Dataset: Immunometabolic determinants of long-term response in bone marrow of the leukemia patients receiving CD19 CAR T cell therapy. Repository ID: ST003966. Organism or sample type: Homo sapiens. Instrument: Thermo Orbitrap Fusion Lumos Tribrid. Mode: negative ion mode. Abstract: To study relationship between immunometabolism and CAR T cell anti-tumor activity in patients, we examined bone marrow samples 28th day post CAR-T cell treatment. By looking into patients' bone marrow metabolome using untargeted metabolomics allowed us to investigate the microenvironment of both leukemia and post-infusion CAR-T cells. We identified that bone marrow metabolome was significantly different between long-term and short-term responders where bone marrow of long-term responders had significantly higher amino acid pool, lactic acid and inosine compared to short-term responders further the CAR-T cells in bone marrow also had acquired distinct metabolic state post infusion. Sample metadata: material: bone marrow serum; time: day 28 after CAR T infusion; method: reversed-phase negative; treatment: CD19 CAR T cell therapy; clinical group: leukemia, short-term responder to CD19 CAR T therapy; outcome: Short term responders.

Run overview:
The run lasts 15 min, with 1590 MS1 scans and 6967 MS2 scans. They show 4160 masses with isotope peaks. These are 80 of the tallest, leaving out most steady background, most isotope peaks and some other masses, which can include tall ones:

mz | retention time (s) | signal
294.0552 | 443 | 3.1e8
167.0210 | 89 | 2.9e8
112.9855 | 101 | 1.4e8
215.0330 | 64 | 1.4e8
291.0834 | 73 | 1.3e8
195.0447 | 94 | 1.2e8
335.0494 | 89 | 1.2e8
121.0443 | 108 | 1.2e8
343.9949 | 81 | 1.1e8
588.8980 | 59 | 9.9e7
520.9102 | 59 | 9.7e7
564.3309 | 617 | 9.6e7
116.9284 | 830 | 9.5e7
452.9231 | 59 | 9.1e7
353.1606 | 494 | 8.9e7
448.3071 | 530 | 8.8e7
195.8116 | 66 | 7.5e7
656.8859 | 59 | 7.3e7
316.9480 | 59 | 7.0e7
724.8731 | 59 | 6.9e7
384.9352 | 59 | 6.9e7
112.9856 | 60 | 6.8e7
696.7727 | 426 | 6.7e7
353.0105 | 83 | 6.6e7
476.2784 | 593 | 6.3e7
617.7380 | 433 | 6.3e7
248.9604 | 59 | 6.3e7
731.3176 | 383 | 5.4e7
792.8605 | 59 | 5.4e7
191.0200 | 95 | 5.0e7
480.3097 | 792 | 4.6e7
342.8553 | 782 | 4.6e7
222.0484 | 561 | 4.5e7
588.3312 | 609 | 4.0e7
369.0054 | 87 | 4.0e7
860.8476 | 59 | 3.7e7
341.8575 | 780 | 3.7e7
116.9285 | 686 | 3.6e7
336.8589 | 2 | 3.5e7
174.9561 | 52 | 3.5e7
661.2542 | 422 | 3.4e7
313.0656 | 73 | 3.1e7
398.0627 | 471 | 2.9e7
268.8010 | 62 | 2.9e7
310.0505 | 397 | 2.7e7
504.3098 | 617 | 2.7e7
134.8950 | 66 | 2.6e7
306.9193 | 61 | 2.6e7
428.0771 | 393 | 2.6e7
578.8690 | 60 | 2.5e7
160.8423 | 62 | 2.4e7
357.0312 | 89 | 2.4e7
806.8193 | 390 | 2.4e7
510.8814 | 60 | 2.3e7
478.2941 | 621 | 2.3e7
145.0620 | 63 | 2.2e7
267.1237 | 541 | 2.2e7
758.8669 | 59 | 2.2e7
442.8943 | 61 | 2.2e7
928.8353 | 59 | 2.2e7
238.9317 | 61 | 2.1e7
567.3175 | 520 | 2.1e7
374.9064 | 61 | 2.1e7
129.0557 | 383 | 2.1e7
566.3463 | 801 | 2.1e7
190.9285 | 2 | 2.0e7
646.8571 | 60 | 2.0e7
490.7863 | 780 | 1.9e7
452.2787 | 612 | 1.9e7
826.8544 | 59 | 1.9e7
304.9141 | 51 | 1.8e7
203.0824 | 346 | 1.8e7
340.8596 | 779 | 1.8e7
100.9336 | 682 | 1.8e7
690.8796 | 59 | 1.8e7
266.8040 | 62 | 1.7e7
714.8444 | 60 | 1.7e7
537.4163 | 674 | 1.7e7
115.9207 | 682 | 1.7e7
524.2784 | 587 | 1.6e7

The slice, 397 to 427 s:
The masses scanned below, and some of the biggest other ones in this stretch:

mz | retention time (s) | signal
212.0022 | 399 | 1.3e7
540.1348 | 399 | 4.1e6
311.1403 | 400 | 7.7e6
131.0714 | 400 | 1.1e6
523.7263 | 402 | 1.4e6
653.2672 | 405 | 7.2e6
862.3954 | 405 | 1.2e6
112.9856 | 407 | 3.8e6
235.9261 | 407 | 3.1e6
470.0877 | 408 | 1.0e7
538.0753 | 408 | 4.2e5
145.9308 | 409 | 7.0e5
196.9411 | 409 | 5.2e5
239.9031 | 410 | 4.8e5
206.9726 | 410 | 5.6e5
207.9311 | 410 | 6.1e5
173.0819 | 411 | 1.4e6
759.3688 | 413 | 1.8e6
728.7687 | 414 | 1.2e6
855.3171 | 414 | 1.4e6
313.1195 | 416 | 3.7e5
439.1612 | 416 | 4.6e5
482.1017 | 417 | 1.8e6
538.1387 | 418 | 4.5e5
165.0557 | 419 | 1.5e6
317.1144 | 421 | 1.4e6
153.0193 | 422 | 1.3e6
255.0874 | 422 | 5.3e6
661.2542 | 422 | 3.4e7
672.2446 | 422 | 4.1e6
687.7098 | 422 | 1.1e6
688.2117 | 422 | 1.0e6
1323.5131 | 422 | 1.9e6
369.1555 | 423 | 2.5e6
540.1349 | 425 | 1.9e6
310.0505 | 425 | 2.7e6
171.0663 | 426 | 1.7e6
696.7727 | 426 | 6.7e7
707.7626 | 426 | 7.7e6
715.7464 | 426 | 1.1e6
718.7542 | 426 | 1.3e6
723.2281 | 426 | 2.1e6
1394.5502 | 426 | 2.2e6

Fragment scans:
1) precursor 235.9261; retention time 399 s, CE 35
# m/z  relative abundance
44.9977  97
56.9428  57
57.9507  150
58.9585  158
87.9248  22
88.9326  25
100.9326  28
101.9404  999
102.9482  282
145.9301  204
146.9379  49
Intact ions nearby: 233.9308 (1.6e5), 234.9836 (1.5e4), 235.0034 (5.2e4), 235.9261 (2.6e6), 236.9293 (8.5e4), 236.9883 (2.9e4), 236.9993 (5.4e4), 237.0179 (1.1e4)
Reads as inorganic or metal-containing ion. Confidence 0.80.

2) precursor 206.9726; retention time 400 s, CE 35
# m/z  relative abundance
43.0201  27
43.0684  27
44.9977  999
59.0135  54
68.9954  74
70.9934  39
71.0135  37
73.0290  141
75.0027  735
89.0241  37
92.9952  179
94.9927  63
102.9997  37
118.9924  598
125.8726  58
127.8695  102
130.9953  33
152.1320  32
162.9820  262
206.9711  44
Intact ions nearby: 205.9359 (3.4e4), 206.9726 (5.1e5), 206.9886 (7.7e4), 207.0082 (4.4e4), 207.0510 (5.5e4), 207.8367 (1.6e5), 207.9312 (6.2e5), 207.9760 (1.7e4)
Neutral losses: CO2 to 162.9820. No formula scored well. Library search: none.

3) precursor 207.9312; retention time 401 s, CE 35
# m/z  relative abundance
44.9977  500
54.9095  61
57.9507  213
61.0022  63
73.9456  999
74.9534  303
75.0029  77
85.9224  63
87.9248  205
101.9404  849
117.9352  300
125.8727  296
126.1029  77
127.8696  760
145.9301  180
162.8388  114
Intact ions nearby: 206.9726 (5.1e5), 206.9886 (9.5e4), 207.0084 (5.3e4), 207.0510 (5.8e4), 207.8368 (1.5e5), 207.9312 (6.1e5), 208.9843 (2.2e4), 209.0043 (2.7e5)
Reads as inorganic or metal-containing ion. Confidence 0.80.

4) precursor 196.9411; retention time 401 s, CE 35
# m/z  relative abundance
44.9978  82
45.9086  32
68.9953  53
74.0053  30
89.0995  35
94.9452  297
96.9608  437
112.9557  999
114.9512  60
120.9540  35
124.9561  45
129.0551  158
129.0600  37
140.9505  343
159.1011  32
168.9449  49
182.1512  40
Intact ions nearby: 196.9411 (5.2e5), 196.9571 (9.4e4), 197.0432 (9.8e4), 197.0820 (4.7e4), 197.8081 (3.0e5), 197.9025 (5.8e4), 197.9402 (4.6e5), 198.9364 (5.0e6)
Reads as inorganic or metal-containing ion. Confidence 0.80.

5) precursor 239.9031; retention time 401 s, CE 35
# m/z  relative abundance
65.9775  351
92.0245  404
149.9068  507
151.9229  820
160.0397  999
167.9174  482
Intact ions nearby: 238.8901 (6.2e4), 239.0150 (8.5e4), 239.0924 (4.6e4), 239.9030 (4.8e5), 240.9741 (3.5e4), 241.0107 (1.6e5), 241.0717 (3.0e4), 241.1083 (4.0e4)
Reads as inorganic or metal-containing ion. Confidence 0.80.

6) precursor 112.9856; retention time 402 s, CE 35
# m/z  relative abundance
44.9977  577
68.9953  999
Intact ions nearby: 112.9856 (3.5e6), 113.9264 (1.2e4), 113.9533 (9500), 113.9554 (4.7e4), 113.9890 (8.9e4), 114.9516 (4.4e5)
Likely Trifluoroacetic acid, O=C(O)C(F)(F)F (C2HF3O2, [M-H]-). Confidence 0.81.
Fragment ions:
- 68.9953 CF3- loss of CO2
Ranked candidates for C2HF3O2 [M-H]-:
- 81% Trifluoroacetic acid, O=C(O)C(F)(F)F
- 19% not listed

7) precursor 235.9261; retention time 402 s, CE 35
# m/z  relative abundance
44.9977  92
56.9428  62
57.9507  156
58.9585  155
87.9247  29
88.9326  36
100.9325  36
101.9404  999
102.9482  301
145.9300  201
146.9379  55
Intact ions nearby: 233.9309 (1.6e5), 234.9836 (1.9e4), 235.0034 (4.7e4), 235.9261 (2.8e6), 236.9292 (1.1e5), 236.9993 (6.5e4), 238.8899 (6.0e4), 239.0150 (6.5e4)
Reads as inorganic or metal-containing ion. Confidence 0.80.

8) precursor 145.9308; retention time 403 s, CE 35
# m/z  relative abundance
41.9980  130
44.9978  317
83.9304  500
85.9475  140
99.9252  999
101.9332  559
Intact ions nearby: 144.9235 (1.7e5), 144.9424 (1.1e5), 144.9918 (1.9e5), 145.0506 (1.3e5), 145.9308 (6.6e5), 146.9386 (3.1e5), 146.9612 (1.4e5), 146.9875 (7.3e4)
Reads as inorganic or metal-containing ion. Confidence 0.80.

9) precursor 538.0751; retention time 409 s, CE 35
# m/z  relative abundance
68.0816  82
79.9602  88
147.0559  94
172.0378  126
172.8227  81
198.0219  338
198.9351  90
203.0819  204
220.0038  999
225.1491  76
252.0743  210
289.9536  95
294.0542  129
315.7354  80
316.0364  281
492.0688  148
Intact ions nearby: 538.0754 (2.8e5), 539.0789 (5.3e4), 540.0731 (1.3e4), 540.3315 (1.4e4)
Tentative composition C19H21N3NaO12S-. This ion alone may not settle the call. Confidence 0.66.
Fragment ions:
- 147.0559 C8H7N2O-
- 172.0378 C8H7NNaO2-
- 198.0219 C8H8NO3S-
- 252.0743 C12H11N3NaO2-
- 316.0364 C12H11N3NaO4S-

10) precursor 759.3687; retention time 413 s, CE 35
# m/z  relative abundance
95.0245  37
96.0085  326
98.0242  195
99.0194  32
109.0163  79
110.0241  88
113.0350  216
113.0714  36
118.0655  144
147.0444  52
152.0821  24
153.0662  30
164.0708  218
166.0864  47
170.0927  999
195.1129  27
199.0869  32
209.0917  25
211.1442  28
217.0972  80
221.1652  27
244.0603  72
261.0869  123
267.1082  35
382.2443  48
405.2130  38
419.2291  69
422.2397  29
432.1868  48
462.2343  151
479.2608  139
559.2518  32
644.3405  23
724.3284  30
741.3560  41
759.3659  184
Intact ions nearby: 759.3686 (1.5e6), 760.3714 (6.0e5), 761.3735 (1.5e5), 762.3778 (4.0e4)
C35H51N8O11-; most likely C35H52N8O11 as [M-H]-. No structure assigned. Confidence 0.93.
Fragment ions:
- 96.0085 C4H2NO2-
- 98.0242 C4H4NO2-
- 110.0241 C5H4NO2-
- 113.0350 C4H5N2O2-
- 118.0655 C8H8N-
- 147.0444 C9H7O2-
- 164.0708 C9H10NO2-
- 166.0864 C9H12NO2-
- 170.0927 C7H12N3O2-
- 217.0972 C12H13N2O2-
- 244.0603 C13H10NO4-
- 261.0869 C13H13N2O4-
- 382.2443 C18H32N5O4-
- 419.2291 C22H27N8O-
- 432.1868 C20H26N5O6-
- 462.2343 C22H32N5O6-
- 759.3659 C35H51N8O11- (precursor)

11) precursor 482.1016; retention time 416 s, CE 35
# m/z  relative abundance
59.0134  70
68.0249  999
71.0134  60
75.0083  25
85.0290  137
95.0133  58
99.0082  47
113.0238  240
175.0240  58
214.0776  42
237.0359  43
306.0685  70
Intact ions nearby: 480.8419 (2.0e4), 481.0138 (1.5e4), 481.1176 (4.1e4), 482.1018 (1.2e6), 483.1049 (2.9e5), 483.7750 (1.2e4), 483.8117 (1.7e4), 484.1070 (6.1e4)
No formula scored well. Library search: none.

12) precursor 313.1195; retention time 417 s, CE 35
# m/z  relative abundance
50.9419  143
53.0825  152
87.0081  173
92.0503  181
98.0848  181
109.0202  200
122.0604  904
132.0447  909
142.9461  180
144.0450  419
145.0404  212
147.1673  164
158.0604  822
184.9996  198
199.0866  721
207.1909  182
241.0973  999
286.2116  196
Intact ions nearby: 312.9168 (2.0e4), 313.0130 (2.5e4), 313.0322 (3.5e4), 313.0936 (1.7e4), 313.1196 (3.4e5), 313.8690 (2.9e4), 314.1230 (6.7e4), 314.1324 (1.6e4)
Tentative composition C17H17N2O4-. This ion alone may not settle the call. Confidence 0.79.
Fragment ions:
- 87.0081 C3H3O3-
- 92.0503 C6H6N-
- 122.0604 C7H8NO-
- 132.0447 C8H6NO-
- 144.0450 C9H6NO-
- 145.0404 C8H5N2O-
- 158.0604 C10H8NO-
- 199.0866 C12H11N2O-
- 241.0973 C14H13N2O2- loss of C3H4O2

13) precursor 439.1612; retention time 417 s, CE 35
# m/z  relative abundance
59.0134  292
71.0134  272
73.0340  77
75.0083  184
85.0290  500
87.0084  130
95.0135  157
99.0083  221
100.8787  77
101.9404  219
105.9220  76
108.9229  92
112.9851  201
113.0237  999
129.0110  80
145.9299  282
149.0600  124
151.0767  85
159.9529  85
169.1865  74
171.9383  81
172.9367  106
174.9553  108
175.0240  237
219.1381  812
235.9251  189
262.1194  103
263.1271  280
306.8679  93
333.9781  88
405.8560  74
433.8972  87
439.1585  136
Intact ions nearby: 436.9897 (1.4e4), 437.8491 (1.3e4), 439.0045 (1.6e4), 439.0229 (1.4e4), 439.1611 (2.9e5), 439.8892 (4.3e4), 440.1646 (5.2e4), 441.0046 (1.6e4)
The ion is C21H27O10-. Confidence 0.99.
Fragment ions:
- 59.0134 C2H3O2-
- 71.0134 C3H3O2-
- 75.0083 C2H3O3-
- 85.0290 C4H5O2-
- 87.0084 C3H3O3-
- 95.0135 C5H3O2-
- 99.0083 C4H3O3-
- 113.0237 C5H5O3-
- 149.0600 C9H9O2-
- 175.0240 C6H7O6-
- 219.1381 C14H19O2-
- 262.1194 C15H18O4-•
- 263.1271 C15H19O4-
- 439.1585 C21H27O10- (precursor)

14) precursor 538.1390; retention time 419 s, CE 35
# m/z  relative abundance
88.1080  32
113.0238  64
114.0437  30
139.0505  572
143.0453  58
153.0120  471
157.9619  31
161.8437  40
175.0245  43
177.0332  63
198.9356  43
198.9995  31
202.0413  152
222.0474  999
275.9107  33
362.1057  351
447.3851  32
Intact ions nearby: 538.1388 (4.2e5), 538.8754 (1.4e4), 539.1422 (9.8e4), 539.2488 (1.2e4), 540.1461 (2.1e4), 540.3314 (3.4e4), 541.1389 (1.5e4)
Neutral losses: C6H8O6 to 362.1057. No formula scored well. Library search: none.

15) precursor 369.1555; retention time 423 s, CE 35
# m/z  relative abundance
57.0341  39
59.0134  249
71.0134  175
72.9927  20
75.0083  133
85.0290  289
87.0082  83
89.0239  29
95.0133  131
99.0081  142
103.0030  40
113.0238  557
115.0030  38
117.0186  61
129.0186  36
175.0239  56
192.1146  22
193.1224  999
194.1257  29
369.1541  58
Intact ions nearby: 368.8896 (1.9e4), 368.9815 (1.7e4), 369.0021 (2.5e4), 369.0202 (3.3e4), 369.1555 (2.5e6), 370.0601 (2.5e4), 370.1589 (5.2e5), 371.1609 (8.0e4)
C18H25O8-; most likely C18H26O8 as [M-H]-. No structure assigned. Confidence 0.99. Class: Organooxygen compounds.
Fragment ions:
- 59.0134 C2H3O2-
- 71.0134 C3H3O2-
- 75.0083 C2H3O3-
- 85.0290 C4H5O2-
- 87.0082 C3H3O3-
- 95.0133 C5H3O2-
- 99.0081 C4H3O3-
- 103.0030 C3H3O4-
- 113.0238 C5H5O3-
- 117.0186 C4H5O4-
- 175.0239 C6H7O6-
- 193.1224 C12H17O2-
- 369.1541 C18H25O8- (precursor)

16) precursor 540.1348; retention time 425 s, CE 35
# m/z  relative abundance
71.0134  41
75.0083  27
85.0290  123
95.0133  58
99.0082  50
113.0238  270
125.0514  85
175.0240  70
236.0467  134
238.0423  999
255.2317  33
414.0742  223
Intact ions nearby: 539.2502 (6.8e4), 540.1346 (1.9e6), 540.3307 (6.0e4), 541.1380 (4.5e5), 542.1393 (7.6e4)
No formula scored well. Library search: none.

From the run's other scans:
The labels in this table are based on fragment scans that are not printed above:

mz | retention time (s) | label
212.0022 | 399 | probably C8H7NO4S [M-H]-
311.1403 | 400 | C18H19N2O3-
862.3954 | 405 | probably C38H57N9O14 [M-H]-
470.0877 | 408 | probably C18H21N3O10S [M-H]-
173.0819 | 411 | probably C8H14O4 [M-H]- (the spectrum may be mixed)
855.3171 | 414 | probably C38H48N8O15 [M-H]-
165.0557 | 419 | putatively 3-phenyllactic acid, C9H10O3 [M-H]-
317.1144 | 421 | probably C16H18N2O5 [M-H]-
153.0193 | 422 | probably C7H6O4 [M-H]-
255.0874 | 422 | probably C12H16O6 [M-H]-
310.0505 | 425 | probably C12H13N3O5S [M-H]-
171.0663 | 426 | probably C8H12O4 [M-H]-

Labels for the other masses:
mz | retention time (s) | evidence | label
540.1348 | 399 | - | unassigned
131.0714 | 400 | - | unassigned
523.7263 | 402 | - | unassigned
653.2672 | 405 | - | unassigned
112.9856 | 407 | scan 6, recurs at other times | likely Trifluoroacetic acid, C2HF3O2 [M-H]-, usually a lab contaminant (perhaps background, or a peak's tail)
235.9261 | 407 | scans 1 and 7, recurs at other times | probably an inorganic or metal-containing ion (perhaps background, or a peak's tail)
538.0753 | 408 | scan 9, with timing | probably [M-H+HCOONa]- of the molecule that gives 470.0877 (C18H21N3O10S)
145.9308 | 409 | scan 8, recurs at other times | probably an inorganic or metal-containing ion (perhaps background, or a peak's tail)
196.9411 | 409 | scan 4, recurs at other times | probably an inorganic or metal-containing ion (perhaps background, or a peak's tail)
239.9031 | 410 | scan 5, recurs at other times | probably an inorganic or metal-containing ion (perhaps background, or a peak's tail)
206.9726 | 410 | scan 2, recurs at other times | unassigned (perhaps background, or a peak's tail)
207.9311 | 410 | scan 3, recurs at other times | probably an inorganic or metal-containing ion (perhaps background, or a peak's tail)
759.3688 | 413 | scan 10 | probably C35H52N8O11 [M-H]-
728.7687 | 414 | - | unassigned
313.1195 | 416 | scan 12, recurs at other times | tentatively C17H17N2O4- (perhaps background, or a peak's tail)
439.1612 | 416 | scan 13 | C21H27O10-
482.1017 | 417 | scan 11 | unassigned
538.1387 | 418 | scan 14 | unassigned
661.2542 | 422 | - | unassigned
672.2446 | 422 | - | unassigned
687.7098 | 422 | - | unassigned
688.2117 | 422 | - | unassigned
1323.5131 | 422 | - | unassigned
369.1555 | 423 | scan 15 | probably C18H26O8 [M-H]-
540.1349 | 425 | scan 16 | unassigned
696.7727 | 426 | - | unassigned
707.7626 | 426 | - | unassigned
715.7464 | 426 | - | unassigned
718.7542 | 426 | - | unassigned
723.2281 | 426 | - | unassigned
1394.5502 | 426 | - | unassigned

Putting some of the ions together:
- At 408 s, 2 masses probably come from one molecule, C18H21N3O10S: 470.0877 [M-H]- and 538.0753 [M-H+HCOONa]-.